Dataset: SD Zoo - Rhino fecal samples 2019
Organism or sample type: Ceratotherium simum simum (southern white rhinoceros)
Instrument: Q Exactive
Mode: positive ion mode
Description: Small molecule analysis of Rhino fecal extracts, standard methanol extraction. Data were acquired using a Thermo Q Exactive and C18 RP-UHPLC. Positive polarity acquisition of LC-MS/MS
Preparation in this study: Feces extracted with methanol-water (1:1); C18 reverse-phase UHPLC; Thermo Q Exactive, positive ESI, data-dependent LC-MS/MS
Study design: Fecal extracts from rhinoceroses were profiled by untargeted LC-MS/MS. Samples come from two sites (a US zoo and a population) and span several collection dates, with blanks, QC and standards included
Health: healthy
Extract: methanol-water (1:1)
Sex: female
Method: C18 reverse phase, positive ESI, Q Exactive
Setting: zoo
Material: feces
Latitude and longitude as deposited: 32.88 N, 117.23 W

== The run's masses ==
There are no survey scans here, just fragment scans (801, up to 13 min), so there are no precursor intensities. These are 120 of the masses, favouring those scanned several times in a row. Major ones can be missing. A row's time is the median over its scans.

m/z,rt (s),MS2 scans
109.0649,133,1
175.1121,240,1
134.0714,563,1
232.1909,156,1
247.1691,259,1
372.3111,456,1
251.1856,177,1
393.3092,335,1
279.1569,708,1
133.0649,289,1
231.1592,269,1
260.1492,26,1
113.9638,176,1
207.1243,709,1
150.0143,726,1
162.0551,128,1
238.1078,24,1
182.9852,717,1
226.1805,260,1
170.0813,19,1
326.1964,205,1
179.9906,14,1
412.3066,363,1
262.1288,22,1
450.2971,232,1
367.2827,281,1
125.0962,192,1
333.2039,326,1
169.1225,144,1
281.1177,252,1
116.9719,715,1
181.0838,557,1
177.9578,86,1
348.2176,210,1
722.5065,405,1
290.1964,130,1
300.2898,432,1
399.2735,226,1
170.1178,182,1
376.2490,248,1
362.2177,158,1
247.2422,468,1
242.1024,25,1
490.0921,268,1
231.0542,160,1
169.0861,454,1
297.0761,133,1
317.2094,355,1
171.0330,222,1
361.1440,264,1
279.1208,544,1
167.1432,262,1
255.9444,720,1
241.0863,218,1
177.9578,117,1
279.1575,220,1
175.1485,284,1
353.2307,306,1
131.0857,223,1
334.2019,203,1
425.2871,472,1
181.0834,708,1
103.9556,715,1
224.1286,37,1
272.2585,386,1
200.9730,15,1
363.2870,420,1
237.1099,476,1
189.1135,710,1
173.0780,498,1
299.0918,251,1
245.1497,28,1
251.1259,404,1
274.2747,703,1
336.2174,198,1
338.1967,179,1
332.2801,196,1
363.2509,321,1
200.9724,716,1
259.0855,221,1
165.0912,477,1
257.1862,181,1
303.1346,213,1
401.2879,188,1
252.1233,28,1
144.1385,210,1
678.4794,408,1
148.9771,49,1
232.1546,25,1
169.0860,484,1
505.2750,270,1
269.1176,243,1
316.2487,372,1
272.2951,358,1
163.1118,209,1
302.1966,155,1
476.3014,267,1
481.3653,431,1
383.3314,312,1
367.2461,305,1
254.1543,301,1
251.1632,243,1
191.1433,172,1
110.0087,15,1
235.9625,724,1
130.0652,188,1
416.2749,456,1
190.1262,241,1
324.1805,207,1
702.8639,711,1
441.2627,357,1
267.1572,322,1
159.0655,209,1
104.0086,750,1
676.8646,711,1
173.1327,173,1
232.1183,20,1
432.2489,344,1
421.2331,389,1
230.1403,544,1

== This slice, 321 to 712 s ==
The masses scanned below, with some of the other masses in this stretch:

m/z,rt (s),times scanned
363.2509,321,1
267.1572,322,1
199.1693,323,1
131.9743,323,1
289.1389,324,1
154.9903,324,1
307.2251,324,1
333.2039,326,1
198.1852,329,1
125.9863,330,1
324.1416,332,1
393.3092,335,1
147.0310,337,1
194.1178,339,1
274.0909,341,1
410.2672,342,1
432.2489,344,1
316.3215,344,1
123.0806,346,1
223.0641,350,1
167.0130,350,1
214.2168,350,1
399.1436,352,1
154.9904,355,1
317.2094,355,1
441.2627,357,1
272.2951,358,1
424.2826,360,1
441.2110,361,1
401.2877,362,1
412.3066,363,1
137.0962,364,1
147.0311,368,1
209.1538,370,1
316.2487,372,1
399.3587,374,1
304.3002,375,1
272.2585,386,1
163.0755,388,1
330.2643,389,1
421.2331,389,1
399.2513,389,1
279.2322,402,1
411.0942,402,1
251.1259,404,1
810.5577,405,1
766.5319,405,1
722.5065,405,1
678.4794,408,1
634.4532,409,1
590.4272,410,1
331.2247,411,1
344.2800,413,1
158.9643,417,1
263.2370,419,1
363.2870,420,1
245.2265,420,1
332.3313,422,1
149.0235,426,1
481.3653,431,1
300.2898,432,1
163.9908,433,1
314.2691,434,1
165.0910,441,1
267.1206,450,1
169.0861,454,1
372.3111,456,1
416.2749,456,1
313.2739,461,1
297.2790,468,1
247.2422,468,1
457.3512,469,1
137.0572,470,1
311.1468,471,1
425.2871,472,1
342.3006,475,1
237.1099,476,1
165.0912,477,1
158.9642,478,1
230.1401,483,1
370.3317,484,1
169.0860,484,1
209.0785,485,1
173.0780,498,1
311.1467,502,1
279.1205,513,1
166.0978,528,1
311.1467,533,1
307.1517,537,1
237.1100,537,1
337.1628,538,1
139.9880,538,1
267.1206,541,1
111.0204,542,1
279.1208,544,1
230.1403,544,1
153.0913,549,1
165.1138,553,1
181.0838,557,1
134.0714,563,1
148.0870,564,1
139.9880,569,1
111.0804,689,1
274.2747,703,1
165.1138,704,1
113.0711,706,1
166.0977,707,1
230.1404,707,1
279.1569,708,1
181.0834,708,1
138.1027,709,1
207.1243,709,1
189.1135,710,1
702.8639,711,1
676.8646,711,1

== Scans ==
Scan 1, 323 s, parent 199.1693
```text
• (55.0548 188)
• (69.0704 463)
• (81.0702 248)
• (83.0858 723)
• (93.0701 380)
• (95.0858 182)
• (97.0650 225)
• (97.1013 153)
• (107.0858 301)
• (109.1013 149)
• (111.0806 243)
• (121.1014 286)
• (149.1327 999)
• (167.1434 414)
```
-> Level 3: related to the [M+H-H2O]+ ion of Dodecanedioic acid, O=C(O)CCCCCCCCCCC(=O)O, with +H2 -O (-13.9793 Da). (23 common, 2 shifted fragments) That gives C12H23O2+. Likely change: a carbonyl reduced to CH2. The formula is firmer than the structure.
Annotated peaks: m/z 167.1434 C11H19O+ (CH4O lost); m/z 149.1327 C11H17+; m/z 121.1014 C9H13+; m/z 111.0806 C7H11O+ (C5H12O lost); m/z 109.1013 C8H13+ (C4H10O2 lost); m/z 107.0858 C8H11+; m/z 97.1013 C7H13+; m/z 97.0650 C6H9O+; m/z 95.0858 C7H11+; m/z 93.0701 C7H9+; m/z 83.0858 C6H11+; m/z 81.0702 C6H9+; m/z 69.0704 C5H9+; m/z 55.0548 C4H7+

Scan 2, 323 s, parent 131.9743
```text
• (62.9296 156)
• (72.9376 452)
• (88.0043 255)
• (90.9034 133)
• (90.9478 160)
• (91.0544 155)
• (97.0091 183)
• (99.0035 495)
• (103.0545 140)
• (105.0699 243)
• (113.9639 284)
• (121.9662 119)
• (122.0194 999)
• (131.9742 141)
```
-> Reads as inorganic or metal-containing ion.

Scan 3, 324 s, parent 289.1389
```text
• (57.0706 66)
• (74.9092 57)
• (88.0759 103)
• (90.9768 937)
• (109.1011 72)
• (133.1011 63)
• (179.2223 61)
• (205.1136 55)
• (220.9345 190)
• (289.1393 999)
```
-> By mass alone: 88.0759 C4H10NO+.

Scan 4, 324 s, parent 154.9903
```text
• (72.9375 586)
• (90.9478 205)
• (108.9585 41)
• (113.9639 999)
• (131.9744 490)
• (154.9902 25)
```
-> Reads as inorganic or metal-containing ion.

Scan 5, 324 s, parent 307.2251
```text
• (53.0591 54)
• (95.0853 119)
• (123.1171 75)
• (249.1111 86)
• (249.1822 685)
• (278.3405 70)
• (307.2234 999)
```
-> Tentative composition C17H32NaO3+.
Annotated peaks: m/z 307.2234 precursor; m/z 249.1822 C14H26NaO2+ (C3H6O lost); m/z 123.1171 C9H15+; m/z 95.0853 C7H11+

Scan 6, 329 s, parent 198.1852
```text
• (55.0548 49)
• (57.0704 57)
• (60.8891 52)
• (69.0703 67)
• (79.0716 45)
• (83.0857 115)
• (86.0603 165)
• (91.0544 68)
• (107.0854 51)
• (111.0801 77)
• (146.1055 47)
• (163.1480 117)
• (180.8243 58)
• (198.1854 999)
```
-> Likely formula C12H23NO ([M+H]+, ion C12H24NO+).
Annotated peaks: m/z 198.1854 precursor; m/z 163.1480 C12H19+ (H2O + NH3 lost); m/z 111.0801 C7H11O+ (C5H13N lost); m/z 107.0854 C8H11+; m/z 91.0544 C7H7+; m/z 86.0603 C4H8NO+; m/z 83.0857 C6H11+; m/z 69.0703 C5H9+; m/z 57.0704 C4H9+; m/z 55.0548 C4H7+

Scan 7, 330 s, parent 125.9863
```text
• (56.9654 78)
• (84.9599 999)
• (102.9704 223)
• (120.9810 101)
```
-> Reads as calcium adduct ion (CaC3H4NO2+).

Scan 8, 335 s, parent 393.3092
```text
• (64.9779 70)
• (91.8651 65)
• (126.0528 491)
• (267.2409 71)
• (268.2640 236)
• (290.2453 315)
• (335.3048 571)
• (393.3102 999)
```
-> [M+Na]+ of C21H42N2O3; probably Myristamidopropyl betaine, CCCCCCCCCCCCCC(=O)NCCC[N+](C)(C)CC(=O)[O-] or a near isomer. Likely class: Carboxylic acids and derivatives.
Annotated peaks: m/z 393.3102 precursor; m/z 335.3048 C19H40N2NaO+ (C2H2O2 lost); m/z 290.2453 C17H33NNaO+; m/z 268.2640 C17H34NO+; m/z 267.2409 C14H32N2NaO+; m/z 126.0528 C4H9NNaO2+

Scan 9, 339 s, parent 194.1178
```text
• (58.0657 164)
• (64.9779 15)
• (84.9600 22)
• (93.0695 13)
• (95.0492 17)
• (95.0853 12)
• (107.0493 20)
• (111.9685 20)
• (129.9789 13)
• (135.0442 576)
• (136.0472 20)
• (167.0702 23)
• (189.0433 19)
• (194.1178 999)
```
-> Tentatively (4-carboxyphenyl)methyl-trimethylazanium, C[N+](C)(C)Cc1ccc(C(=O)O)cc1 (C11H16NO2, [M]+).
Annotated peaks: m/z 194.1178 precursor; m/z 135.0442 C8H7O2+ (C3H9N lost); m/z 58.0657 C3H8N+
Ranked candidates for C11H16NO2 [M]+: (4-carboxyphenyl)methyl-trimethylazanium, C[N+](C)(C)Cc1ccc(C(=O)O)cc1 (0.57); (3-carboxyphenyl)methyl-trimethylazanium, C[N+](C)(C)Cc1cccc(C(=O)O)c1 (0.06); something else (0.37)

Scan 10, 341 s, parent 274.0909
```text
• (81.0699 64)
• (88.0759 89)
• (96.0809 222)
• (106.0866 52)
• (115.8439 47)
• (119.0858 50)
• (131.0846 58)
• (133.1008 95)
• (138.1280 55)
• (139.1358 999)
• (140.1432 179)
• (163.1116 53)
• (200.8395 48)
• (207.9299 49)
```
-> By mass alone: 106.0866 C4H12NO2+, 96.0809 C6H10N+, 88.0759 C4H10NO+, 81.0699 C6H9+.

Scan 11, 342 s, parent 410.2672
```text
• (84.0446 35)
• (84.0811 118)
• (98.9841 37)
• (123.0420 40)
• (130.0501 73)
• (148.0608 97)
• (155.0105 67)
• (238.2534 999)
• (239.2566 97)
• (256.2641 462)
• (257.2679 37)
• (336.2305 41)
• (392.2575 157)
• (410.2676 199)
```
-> [M+H]+ of LPE O-14:1, C19H40NO6P.
Annotated peaks: m/z 410.2676 precursor; m/z 392.2575 C19H39NO5P+ (H2O lost); m/z 336.2305 C16H35NO4P+ (C3H6O2 lost); m/z 256.2641 C16H34NO+; m/z 238.2534 C16H32N+; m/z 155.0105 C3H8O5P+; m/z 130.0501 C5H8NO3+; m/z 84.0811 C5H10N+

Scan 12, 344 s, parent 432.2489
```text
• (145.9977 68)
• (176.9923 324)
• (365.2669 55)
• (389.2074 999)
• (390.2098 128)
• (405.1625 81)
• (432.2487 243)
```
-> Appears at about the same time as scan 11, and the two masses fit one molecule, C19H40NO6P, as [M+H]+ there and [M+Na]+ here. Likely the lipid LPE O-14:1 (C19H40NO6P, [M+Na]+).
Annotated peaks: m/z 432.2487 precursor; m/z 389.2074 C17H35NaO6P+ (C2H5N lost); m/z 176.9923 C3H7NaO5P+; m/z 145.9977 C2H6NNaO3P+

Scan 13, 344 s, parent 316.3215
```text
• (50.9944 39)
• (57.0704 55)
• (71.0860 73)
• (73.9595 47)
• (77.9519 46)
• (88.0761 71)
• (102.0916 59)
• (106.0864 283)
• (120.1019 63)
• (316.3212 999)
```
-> Ion formula C19H42NO2+; adduct and structure open. Likely class: Fatty Acyls.
Annotated peaks: m/z 316.3212 precursor; m/z 71.0860 C5H11+; m/z 57.0704 C4H9+

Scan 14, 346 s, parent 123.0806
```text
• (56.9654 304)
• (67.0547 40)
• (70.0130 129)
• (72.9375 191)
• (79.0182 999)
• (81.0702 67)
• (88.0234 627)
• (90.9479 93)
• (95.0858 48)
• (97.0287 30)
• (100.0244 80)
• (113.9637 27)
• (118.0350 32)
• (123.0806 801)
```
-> Likely formula C8H10O ([M+H]+, ion C8H11O+).

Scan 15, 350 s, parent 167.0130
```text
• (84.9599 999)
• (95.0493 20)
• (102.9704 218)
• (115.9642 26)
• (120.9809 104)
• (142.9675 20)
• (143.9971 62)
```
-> Reads as inorganic or metal-containing ion.

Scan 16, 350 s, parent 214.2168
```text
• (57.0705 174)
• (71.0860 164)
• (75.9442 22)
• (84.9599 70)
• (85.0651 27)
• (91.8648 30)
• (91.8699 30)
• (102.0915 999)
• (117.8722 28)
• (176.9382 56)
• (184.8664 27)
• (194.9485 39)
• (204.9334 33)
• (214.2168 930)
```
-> Likely formula C13H27NO ([M+H]+, ion C13H28NO+).
Annotated peaks: m/z 214.2168 precursor; m/z 102.0915 C5H12NO+; m/z 71.0860 C5H11+; m/z 57.0705 C4H9+
Ranked candidates for C13H27NO [M+H]+: N-octylpentanamide, CCCCCCCCNC(=O)CCCC (0.10); something else (0.90)

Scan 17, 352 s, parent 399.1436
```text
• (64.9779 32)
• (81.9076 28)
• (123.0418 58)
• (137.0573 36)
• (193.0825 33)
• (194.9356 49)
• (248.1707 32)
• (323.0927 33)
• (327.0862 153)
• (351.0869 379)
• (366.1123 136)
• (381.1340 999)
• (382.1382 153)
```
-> Level 4: C21H17F3N4O | [M+H]+.
Annotated peaks: m/z 381.1340 C21H16F3N4+ (H2O lost); m/z 327.0862 C17H10F3N4+ (C4H8O lost); m/z 123.0418 C5H6F3+

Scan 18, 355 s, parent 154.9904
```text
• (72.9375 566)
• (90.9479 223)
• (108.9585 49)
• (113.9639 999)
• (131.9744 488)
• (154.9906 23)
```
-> Reads as inorganic or metal-containing ion.

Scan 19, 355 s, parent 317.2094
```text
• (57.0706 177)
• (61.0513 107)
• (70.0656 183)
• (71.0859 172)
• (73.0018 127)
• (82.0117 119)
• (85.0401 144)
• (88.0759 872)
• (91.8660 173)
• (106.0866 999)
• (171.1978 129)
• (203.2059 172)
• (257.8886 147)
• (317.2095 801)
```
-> By mass alone: 106.0866 C4H12NO2+, 88.0759 C4H10NO+, 85.0401 C3H5N2O+, 71.0859 C5H11+, 70.0656 C4H8N+.

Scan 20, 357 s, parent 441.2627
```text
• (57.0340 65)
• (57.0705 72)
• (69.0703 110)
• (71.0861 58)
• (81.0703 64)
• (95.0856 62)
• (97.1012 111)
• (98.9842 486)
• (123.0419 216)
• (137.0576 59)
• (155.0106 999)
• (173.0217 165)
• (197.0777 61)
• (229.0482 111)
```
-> A weak lead: LPG O-14:1, C20H41O8P, [M+H]+.
Annotated peaks: m/z 229.0482 C6H14O7P+; m/z 173.0217 C3H10O6P+; m/z 155.0106 C3H8O5P+; m/z 98.9842 H4O4P+; m/z 97.1012 C7H13+; m/z 95.0856 C7H11+; m/z 81.0703 C6H9+; m/z 71.0861 C5H11+; m/z 69.0703 C5H9+; m/z 57.0705 C4H9+; m/z 57.0340 C3H5O+

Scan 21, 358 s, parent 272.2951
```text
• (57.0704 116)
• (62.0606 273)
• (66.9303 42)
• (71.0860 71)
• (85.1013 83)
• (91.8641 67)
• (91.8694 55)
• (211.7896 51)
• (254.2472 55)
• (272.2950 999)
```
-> Likely formula C17H37NO ([M+H]+, ion C17H38NO+).
Annotated peaks: m/z 272.2950 precursor; m/z 85.1013 C6H13+; m/z 71.0860 C5H11+; m/z 62.0606 C2H8NO+; m/z 57.0704 C4H9+
Ranked candidates for C17H37NO [M+H]+: CCCCCCCCCCCCCC(C)NCCO (in silico) (0.12); 2-pentadecoxyethanamine, CCCCCCCCCCCCCCCOCCN (0.10); something else (0.78)

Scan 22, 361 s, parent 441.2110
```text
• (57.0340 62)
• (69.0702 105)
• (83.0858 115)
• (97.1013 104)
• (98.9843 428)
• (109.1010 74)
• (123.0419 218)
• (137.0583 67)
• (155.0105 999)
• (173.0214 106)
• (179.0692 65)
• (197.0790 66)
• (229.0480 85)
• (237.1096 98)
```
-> By mass alone: 109.1010 C8H13+, 97.1013 C7H13+, 83.0858 C6H11+, 69.0702 C5H9+, 57.0340 C3H5O+. Tentative formulas, best first: C20H34NaO9+, score 0.08.

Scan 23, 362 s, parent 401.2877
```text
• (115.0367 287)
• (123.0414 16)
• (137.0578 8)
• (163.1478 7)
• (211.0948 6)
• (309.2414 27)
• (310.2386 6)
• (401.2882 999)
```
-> Tentative composition C20H42NaO6+.
Annotated peaks: m/z 401.2882 precursor; m/z 309.2414 C17H34NaO3+ (C3H8O3 lost); m/z 115.0367 C3H8NaO3+

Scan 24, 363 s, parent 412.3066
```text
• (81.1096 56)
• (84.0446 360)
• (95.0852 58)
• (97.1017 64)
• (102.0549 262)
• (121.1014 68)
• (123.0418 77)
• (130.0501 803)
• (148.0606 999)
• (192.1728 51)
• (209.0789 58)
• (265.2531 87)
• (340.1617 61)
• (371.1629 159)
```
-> A weak lead: FA 18:1 amide of glutamic acid, C23H41NO5, [M+H]+.
Annotated peaks: m/z 265.2531 C18H33O+; m/z 148.0606 C5H10NO4+; m/z 130.0501 C5H8NO3+; m/z 121.1014 C9H13+; m/z 102.0549 C4H8NO2+; m/z 97.1017 C7H13+; m/z 95.0852 C7H11+; m/z 84.0446 C4H6NO+

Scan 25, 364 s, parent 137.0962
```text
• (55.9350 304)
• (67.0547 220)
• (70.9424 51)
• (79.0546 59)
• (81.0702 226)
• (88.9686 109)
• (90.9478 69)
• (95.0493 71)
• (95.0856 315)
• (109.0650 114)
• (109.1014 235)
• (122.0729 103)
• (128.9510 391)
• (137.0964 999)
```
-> Ion formula C9H13O+; adduct and structure open.
Annotated peaks: m/z 137.0964 precursor; m/z 122.0729 C8H10O+•; m/z 109.1014 C8H13+ (CO lost); m/z 109.0650 C7H9O+ (C2H4 lost); m/z 95.0856 C7H11+ (C2H2O lost); m/z 95.0493 C6H7O+ (C3H6 lost); m/z 81.0702 C6H9+ (C3H4O lost); m/z 79.0546 C6H7+ (C3H6O lost); m/z 67.0547 C5H7+ (C4H6O lost)

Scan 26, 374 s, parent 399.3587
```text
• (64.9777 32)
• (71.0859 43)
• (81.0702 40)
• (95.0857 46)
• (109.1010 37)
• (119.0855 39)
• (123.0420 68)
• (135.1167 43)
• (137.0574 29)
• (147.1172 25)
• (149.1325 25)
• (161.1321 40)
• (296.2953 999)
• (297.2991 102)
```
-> Likely formula C23H46N2O3 ([M+H]+, ion C23H47N2O3+).
Annotated peaks: m/z 296.2953 C19H38NO+; m/z 161.1321 C12H17+; m/z 135.1167 C10H15+; m/z 95.0857 C7H11+; m/z 81.0702 C6H9+; m/z 71.0859 C5H11+
Ranked candidates for C23H46N2O3 [M+H]+: pendecamaine, CCCCCCCCCCCCCCCC(=O)NCCC[N+](C)(C)CC(=O)[O-] (0.30); something else (0.70)

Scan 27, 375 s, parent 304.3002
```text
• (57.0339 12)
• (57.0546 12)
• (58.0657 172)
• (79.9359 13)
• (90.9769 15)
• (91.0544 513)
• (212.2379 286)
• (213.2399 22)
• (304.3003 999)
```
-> Ion formula C21H38N+; adduct and structure open. Likely class: Benzene and substituted derivatives.
Annotated peaks: m/z 304.3003 precursor; m/z 212.2379 C14H30N+ (C7H8 lost); m/z 91.0544 C7H7+; m/z 58.0657 C3H8N+

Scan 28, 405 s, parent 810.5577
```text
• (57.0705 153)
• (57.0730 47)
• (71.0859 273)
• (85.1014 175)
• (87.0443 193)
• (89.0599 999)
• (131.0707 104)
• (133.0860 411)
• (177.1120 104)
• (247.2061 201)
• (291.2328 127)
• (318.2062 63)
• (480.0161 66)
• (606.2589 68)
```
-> Likely formula C41H76O14 ([M+NH4]+, ion C41H80NO14+). Likely class: Phenol ethers.
Annotated peaks: m/z 318.2062 C19H28NO3+; m/z 291.2328 C19H31O2+; m/z 247.2061 C17H27O+; m/z 177.1120 C8H17O4+; m/z 133.0860 C6H13O3+; m/z 131.0707 C6H11O3+; m/z 89.0599 C4H9O2+; m/z 87.0443 C4H7O2+; m/z 85.1014 C6H13+; m/z 71.0859 C5H11+; m/z 57.0705 C4H9+
Ranked candidates for C41H76O14 [M+NH4]+: CCCCCCCCCc1ccc(OCCOCCOCCOCCOCCOCCOCCOCCOCCOCCOCCOCCOCCO)cc1 (0.46); CCCCCCC(C)(C)c1ccc(OCCOCCOCCOCCOCCOCCOCCOCCOCCOCCOCCOCCOCCO)cc1 (0.07); CCC(C)CCC(CC)c1ccc(OCCOCCOCCOCCOCCOCCOCCOCCOCCOCCOCCOCCOCCO)cc1 (0.05); CCCCCC(C)(CC)c1ccc(OCCOCCOCCOCCOCCOCCOCCOCCOCCOCCOCCOCCOCCO)cc1 (0.04); something else (0.38)

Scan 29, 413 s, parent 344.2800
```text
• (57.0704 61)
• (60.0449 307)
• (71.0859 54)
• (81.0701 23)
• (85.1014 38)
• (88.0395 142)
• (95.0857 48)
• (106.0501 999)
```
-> Neutral formula C19H37NO4 ([M+H]+); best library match Ser-C16:0, SMILES CCCCCCCCCCCCCCCC(=O)NC(CO)C(=O)O. Branching and double-bond position are not determined by this spectrum.
Annotated peaks: m/z 106.0501 C3H8NO3+; m/z 95.0857 C7H11+; m/z 88.0395 C3H6NO2+; m/z 85.1014 C6H13+; m/z 81.0701 C6H9+; m/z 71.0859 C5H11+; m/z 60.0449 C2H6NO+; m/z 57.0704 C4H9+

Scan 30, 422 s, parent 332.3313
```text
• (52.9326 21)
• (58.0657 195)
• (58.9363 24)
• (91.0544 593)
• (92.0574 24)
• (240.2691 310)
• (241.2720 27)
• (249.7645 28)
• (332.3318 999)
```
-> Ion formula C23H42N+; adduct and structure open. Likely class: Benzene and substituted derivatives.
Annotated peaks: m/z 332.3318 precursor; m/z 240.2691 C16H34N+ (C7H8 lost); m/z 91.0544 C7H7+; m/z 58.0657 C3H8N+

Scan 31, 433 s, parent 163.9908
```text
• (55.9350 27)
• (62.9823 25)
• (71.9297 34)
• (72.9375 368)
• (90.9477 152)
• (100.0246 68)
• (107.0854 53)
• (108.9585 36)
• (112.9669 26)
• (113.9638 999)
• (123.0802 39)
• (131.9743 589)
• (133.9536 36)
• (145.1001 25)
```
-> Reads as inorganic or metal-containing ion.

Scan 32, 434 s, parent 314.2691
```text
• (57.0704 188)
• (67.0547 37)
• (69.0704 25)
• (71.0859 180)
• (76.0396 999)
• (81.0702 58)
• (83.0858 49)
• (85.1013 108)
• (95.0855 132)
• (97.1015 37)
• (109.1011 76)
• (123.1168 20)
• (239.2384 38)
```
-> Putatively N-palmitoylglycine (C18H35NO3, [M+H]+): C(CCCCCCC)CCCCCCCC(=O)NCC(=O)O Branching and double-bond position are not determined by this spectrum. Belongs to Carboxylic acids and derivatives.
Annotated peaks: m/z 123.1168 C9H15+; m/z 109.1011 C8H13+; m/z 97.1015 C7H13+; m/z 95.0855 C7H11+; m/z 85.1013 C6H13+; m/z 83.0858 C6H11+; m/z 81.0702 C6H9+; m/z 76.0396 C2H6NO2+; m/z 71.0859 C5H11+; m/z 69.0704 C5H9+; m/z 67.0547 C5H7+; m/z 57.0704 C4H9+

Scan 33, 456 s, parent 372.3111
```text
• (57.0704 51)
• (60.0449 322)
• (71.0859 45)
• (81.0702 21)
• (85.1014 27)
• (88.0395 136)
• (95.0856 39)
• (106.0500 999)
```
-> Neutral formula C21H41NO4 ([M+H]+); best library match Ser-C18:0, SMILES CCCCCCCCCCCCCCCCCC(=O)NC(CO)C(=O)O. Chain isomers are possible.
Annotated peaks: m/z 106.0500 C3H8NO3+; m/z 95.0856 C7H11+; m/z 88.0395 C3H6NO2+; m/z 85.1014 C6H13+; m/z 81.0702 C6H9+; m/z 71.0859 C5H11+; m/z 60.0449 C2H6NO+; m/z 57.0704 C4H9+

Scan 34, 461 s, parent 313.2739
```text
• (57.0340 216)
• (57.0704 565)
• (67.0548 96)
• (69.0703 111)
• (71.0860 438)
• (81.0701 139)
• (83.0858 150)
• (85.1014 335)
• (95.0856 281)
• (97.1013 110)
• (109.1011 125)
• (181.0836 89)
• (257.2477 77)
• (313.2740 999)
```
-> Ion formula C19H37O3+; adduct and structure open. Likely class: Glycerolipids.
Annotated peaks: m/z 313.2740 precursor; m/z 257.2477 C16H33O2+ (C3H4O lost); m/z 109.1011 C8H13+; m/z 97.1013 C7H13+; m/z 95.0856 C7H11+; m/z 85.1014 C6H13+; m/z 83.0858 C6H11+; m/z 81.0701 C6H9+; m/z 71.0860 C5H11+; m/z 69.0703 C5H9+; m/z 67.0548 C5H7+; m/z 57.0704 C4H9+; m/z 57.0340 C3H5O+

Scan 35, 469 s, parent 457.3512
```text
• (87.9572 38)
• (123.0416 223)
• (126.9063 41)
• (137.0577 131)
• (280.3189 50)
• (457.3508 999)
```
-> Tentative composition C24H50NaO6+. A better scan would help confirm this.

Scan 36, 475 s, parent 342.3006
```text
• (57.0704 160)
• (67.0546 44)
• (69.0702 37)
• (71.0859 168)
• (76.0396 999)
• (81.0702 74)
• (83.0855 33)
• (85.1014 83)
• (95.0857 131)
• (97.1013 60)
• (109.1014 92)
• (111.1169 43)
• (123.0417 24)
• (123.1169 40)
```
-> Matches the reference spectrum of N-Stearoylglycine. Formula C20H39NO3, ion [M+H]+, structure CCCCCCCCCCCCCCCCCC(=O)NCC(=O)O. The spectrum does not place double bonds or branches. Class: Organic acids and derivatives > Carboxylic acids and derivatives.
Annotated peaks: m/z 123.1169 C9H15+; m/z 111.1169 C8H15+; m/z 109.1014 C8H13+; m/z 97.1013 C7H13+; m/z 95.0857 C7H11+; m/z 85.1014 C6H13+; m/z 83.0855 C6H11+; m/z 81.0702 C6H9+; m/z 76.0396 C2H6NO2+; m/z 71.0859 C5H11+; m/z 69.0702 C5H9+; m/z 67.0546 C5H7+; m/z 57.0704 C4H9+

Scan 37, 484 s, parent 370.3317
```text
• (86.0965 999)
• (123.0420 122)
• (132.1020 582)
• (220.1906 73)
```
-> Ion formula C22H44NO3+; adduct and structure open.
Annotated peaks: m/z 220.1906 C11H26NO3+; m/z 132.1020 C6H14NO2+; m/z 86.0965 C5H12N+

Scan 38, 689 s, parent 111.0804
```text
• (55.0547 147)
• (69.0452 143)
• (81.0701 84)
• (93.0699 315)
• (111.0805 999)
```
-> Ion formula C7H11O+; adduct and structure open.
Annotated peaks: m/z 111.0805 precursor; m/z 93.0699 C7H9+ (H2O lost); m/z 81.0701 C6H9+ (CH2O lost); m/z 55.0547 C4H7+ (C3H4O lost)
Ranked candidates: Cyclohexanecarboxylic acid, O=C(O)C1CCCCC1 as [M+H-H2O]+ (0.25); 3-cyclohexene-1-carboxaldehyde, O=CC1CC=CCC1 as [M+H]+ (0.08); 2-methylhexa-2,4-dienal, CC=CC=C(C)C=O as [M+H]+ (0.03); something else (0.64)

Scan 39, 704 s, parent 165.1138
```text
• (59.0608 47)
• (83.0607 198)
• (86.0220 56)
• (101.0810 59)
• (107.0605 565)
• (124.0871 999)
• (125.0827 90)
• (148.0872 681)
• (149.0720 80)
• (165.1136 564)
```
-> Ion formula C8H13N4+; adduct and structure open.
Annotated peaks: m/z 165.1136 precursor; m/z 148.0872 C8H10N3+ (NH3 lost); m/z 125.0827 C5H9N4+ (C3H4 lost); m/z 124.0871 C6H10N3+ (C2H3N lost); m/z 107.0605 C6H7N2+ (C2H6N2 lost); m/z 83.0607 C4H7N2+ (C4H6N2 lost); m/z 59.0608 C2H7N2+

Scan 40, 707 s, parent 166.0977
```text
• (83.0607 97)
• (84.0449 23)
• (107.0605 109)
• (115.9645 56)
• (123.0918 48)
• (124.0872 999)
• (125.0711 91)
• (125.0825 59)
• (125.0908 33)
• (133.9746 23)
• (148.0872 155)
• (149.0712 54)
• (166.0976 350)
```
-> Ion formula C8H12N3O+; adduct and structure open.
Annotated peaks: m/z 166.0976 precursor; m/z 149.0712 C8H9N2O+ (NH3 lost); m/z 148.0872 C8H10N3+ (H2O lost); m/z 125.0711 C6H9N2O+ (C2H3N lost); m/z 124.0872 C6H10N3+ (C2H2O lost); m/z 123.0918 C7H11N2+ (HNCO lost); m/z 107.0605 C6H7N2+ (C2H5NO lost); m/z 83.0607 C4H7N2+ (C4H5NO lost)

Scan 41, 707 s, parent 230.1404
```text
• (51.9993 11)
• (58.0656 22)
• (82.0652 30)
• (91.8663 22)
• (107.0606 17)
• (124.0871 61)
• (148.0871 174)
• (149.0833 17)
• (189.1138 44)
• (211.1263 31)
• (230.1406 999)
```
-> Ion formula C12H16N5+; adduct and structure open. Likely class: Diazines.
Annotated peaks: m/z 230.1406 precursor; m/z 189.1138 C10H13N4+ (C2H3N lost); m/z 149.0833 C7H9N4+ (C5H7N lost); m/z 148.0871 C8H10N3+ (C4H6N2 lost); m/z 124.0871 C6H10N3+; m/z 107.0606 C6H7N2+; m/z 82.0652 C5H8N+; m/z 58.0656 C3H8N+

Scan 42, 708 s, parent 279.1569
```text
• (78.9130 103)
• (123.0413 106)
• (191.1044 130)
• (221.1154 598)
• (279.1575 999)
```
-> Ion formula C14H24NaO4+; adduct and structure open.
Annotated peaks: m/z 279.1575 precursor; m/z 221.1154 C11H18NaO3+ (C3H6O lost); m/z 191.1044 C10H16NaO2+ (C4H8O2 lost); m/z 123.0413 C5H8NaO2+

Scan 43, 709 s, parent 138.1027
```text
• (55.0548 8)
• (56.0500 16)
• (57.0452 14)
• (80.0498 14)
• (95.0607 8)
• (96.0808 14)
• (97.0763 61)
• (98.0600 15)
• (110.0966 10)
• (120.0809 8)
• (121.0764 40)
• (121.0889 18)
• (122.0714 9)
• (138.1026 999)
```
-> Ion formula C7H12N3+; adduct and structure open.
Annotated peaks: m/z 138.1026 precursor; m/z 122.0714 C6H8N3+ (CH4 lost); m/z 121.0764 C7H9N2+ (NH3 lost); m/z 97.0763 C5H9N2+ (C2H3N lost); m/z 96.0808 C6H10N+ (CH2N2 lost); m/z 95.0607 C5H7N2+ (C2H5N lost); m/z 80.0498 C5H6N+ (C2H6N2 lost); m/z 57.0452 C2H5N2+ (C5H7N lost); m/z 56.0500 C3H6N+ (C4H6N2 lost); m/z 55.0548 C4H7+ (C3H5N3 lost)

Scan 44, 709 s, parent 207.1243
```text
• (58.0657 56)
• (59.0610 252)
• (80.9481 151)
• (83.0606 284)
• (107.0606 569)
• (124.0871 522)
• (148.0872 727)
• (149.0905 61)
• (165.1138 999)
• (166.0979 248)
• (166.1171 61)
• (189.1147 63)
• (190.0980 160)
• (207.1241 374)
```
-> Ion formula C10H15N4O+; adduct and structure open.
Annotated peaks: m/z 207.1241 precursor; m/z 190.0980 C10H12N3O+ (NH3 lost); m/z 189.1147 C10H13N4+ (H2O lost); m/z 166.0979 C8H12N3O+ (C2H3N lost); m/z 165.1138 C8H13N4+ (C2H2O lost); m/z 148.0872 C8H10N3+ (C2H5NO lost); m/z 124.0871 C6H10N3+ (C4H5NO lost); m/z 107.0606 C6H7N2+; m/z 83.0606 C4H7N2+; m/z 59.0610 C2H7N2+; m/z 58.0657 C3H8N+

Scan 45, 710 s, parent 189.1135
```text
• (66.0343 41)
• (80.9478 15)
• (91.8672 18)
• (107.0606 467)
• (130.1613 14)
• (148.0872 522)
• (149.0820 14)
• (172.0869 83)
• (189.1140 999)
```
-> Ion formula C10H13N4+; adduct and structure open. May be an in-source fragment.
Annotated peaks: m/z 189.1140 precursor; m/z 172.0869 C10H10N3+ (NH3 lost); m/z 148.0872 C8H10N3+ (C2H3N lost); m/z 107.0606 C6H7N2+ (C4H6N2 lost); m/z 66.0343 C4H4N+

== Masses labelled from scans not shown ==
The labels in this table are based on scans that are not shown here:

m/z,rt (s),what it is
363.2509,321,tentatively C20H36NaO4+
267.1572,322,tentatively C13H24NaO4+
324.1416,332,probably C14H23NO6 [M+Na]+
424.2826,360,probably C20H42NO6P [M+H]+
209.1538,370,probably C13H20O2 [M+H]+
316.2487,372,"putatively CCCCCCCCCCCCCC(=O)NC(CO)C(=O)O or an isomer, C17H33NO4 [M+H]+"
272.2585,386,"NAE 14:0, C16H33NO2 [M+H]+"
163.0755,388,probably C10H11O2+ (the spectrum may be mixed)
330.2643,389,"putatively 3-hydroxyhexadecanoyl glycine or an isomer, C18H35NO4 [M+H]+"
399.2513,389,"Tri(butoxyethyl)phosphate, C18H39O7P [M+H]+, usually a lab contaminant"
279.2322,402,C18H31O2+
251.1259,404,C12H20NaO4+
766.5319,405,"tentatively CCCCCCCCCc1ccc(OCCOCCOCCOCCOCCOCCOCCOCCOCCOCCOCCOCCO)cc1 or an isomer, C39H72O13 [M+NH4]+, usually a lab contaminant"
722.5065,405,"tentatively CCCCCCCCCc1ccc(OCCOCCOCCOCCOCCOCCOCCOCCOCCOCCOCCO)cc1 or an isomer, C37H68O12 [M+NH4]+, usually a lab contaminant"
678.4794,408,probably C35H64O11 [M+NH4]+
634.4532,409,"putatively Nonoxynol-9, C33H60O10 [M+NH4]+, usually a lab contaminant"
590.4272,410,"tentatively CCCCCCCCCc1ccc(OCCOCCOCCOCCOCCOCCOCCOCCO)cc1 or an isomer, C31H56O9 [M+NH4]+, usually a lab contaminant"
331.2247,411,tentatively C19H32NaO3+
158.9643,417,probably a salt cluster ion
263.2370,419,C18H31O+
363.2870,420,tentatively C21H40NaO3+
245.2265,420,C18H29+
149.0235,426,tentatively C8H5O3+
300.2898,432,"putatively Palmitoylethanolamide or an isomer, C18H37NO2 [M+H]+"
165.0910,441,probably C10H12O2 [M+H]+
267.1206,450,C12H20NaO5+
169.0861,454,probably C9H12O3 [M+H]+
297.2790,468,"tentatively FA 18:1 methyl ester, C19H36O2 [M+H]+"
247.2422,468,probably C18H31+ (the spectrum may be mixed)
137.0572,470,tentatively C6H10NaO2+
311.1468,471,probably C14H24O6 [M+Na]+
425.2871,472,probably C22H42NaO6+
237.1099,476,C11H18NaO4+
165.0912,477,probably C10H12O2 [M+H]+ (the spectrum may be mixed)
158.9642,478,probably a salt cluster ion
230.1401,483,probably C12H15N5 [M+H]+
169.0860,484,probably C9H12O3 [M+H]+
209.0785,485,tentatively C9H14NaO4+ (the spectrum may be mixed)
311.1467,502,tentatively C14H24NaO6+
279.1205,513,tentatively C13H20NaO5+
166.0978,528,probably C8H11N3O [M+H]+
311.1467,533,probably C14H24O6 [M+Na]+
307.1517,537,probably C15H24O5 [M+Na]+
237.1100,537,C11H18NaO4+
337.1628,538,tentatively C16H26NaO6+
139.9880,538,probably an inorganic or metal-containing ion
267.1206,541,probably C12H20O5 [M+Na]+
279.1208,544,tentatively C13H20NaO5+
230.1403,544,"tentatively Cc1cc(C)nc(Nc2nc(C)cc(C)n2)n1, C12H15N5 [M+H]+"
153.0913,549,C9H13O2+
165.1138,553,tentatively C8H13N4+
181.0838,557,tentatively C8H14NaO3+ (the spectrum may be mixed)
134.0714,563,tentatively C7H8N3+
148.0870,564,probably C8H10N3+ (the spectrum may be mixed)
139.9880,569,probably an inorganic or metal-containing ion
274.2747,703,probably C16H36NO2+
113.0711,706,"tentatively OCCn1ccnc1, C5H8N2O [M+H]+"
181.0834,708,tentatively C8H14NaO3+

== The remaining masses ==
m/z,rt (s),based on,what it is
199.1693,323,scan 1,C12H23O2+
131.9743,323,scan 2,probably an inorganic or metal-containing ion
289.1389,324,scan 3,unknown
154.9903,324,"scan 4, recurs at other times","probably an inorganic or metal-containing ion (perhaps background, or a peak's tail)"
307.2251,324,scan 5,tentatively C17H32NaO3+
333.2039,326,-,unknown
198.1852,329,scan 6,probably C12H23NO [M+H]+
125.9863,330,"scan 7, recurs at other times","probably a calcium adduct ion (perhaps background, or a peak's tail)"
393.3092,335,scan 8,"likely Myristamidopropyl betaine or an isomer, C21H42N2O3 [M+Na]+, usually a lab contaminant"
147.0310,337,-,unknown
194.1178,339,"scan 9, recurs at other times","tentatively (4-carboxyphenyl)methyl-trimethylazanium, C11H16NO2 [M]+, usually a lab contaminant (perhaps background, or a peak's tail)"
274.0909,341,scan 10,unknown
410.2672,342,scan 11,"LPE O-14:1, C19H40NO6P [M+H]+"
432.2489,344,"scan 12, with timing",probably [M+Na]+ of the molecule that gives 410.2672 (LPE O-14:1)
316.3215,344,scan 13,C19H42NO2+
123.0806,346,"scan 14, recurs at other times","probably C8H10O [M+H]+ (perhaps background, or a peak's tail)"
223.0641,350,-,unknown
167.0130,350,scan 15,probably an inorganic or metal-containing ion
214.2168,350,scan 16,probably C13H27NO [M+H]+
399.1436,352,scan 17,probably C21H17F3N4O [M+H]+
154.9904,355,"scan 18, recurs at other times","probably an inorganic or metal-containing ion (perhaps background, or a peak's tail)"
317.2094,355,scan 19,unknown
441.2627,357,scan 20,"tentatively LPG O-14:1, C20H41O8P [M+H]+"
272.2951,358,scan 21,probably C17H37NO [M+H]+
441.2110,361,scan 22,unknown
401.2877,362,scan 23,tentatively C20H42NaO6+
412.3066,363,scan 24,"tentatively FA 18:1 amide of glutamic acid, C23H41NO5 [M+H]+"
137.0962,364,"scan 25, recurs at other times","C9H13O+ (perhaps background, or a peak's tail)"
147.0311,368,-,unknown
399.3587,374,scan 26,probably C23H46N2O3 [M+H]+
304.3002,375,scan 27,C21H38N+
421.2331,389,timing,"probably [M+Na]+ of the molecule that gives 399.2513 (Tri(butoxyethyl)phosphate), usually a lab contaminant"
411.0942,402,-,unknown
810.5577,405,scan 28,probably C41H76O14 [M+NH4]+
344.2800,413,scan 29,"putatively Ser-C16:0 or an isomer, C19H37NO4 [M+H]+"
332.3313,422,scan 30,C23H42N+
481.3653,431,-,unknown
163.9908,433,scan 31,probably an inorganic or metal-containing ion
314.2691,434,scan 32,"putatively N-palmitoylglycine or an isomer, C18H35NO3 [M+H]+"
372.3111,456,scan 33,"putatively Ser-C18:0 or an isomer, C21H41NO4 [M+H]+"
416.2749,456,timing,probably [M+2Na-H]+ of the molecule that gives 372.3111 (putatively Ser-C18:0 or an isomer)
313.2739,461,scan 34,C19H37O3+
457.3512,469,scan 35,tentatively C24H50NaO6+
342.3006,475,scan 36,"putatively N-Stearoylglycine or an isomer, C20H39NO3 [M+H]+"
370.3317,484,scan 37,C22H44NO3+
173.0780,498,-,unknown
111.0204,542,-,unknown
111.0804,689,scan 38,C7H11O+
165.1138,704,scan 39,C8H13N4+
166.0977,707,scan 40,C8H12N3O+
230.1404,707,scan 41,C12H16N5+
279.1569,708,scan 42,C14H24NaO4+
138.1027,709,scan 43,C7H12N3+
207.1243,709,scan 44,C10H15N4O+
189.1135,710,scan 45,C10H13N4+
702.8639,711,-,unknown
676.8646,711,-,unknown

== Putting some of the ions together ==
- At 342 s, 2 masses probably come from one molecule, LPE O-14:1 (C19H40NO6P): 410.2672 [M+H]+ and 432.2489 [M+Na]+.
- At 389 s, 2 masses probably come from one molecule, Tri(butoxyethyl)phosphate (C18H39O7P), usually a lab contaminant: 399.2513 [M+H]+ and 421.2331 [M+Na]+.
- At 456 s, 2 masses probably come from one molecule, putatively Ser-C18:0 or an isomer (C21H41NO4): 372.3111 [M+H]+ and 416.2749 [M+2Na-H]+.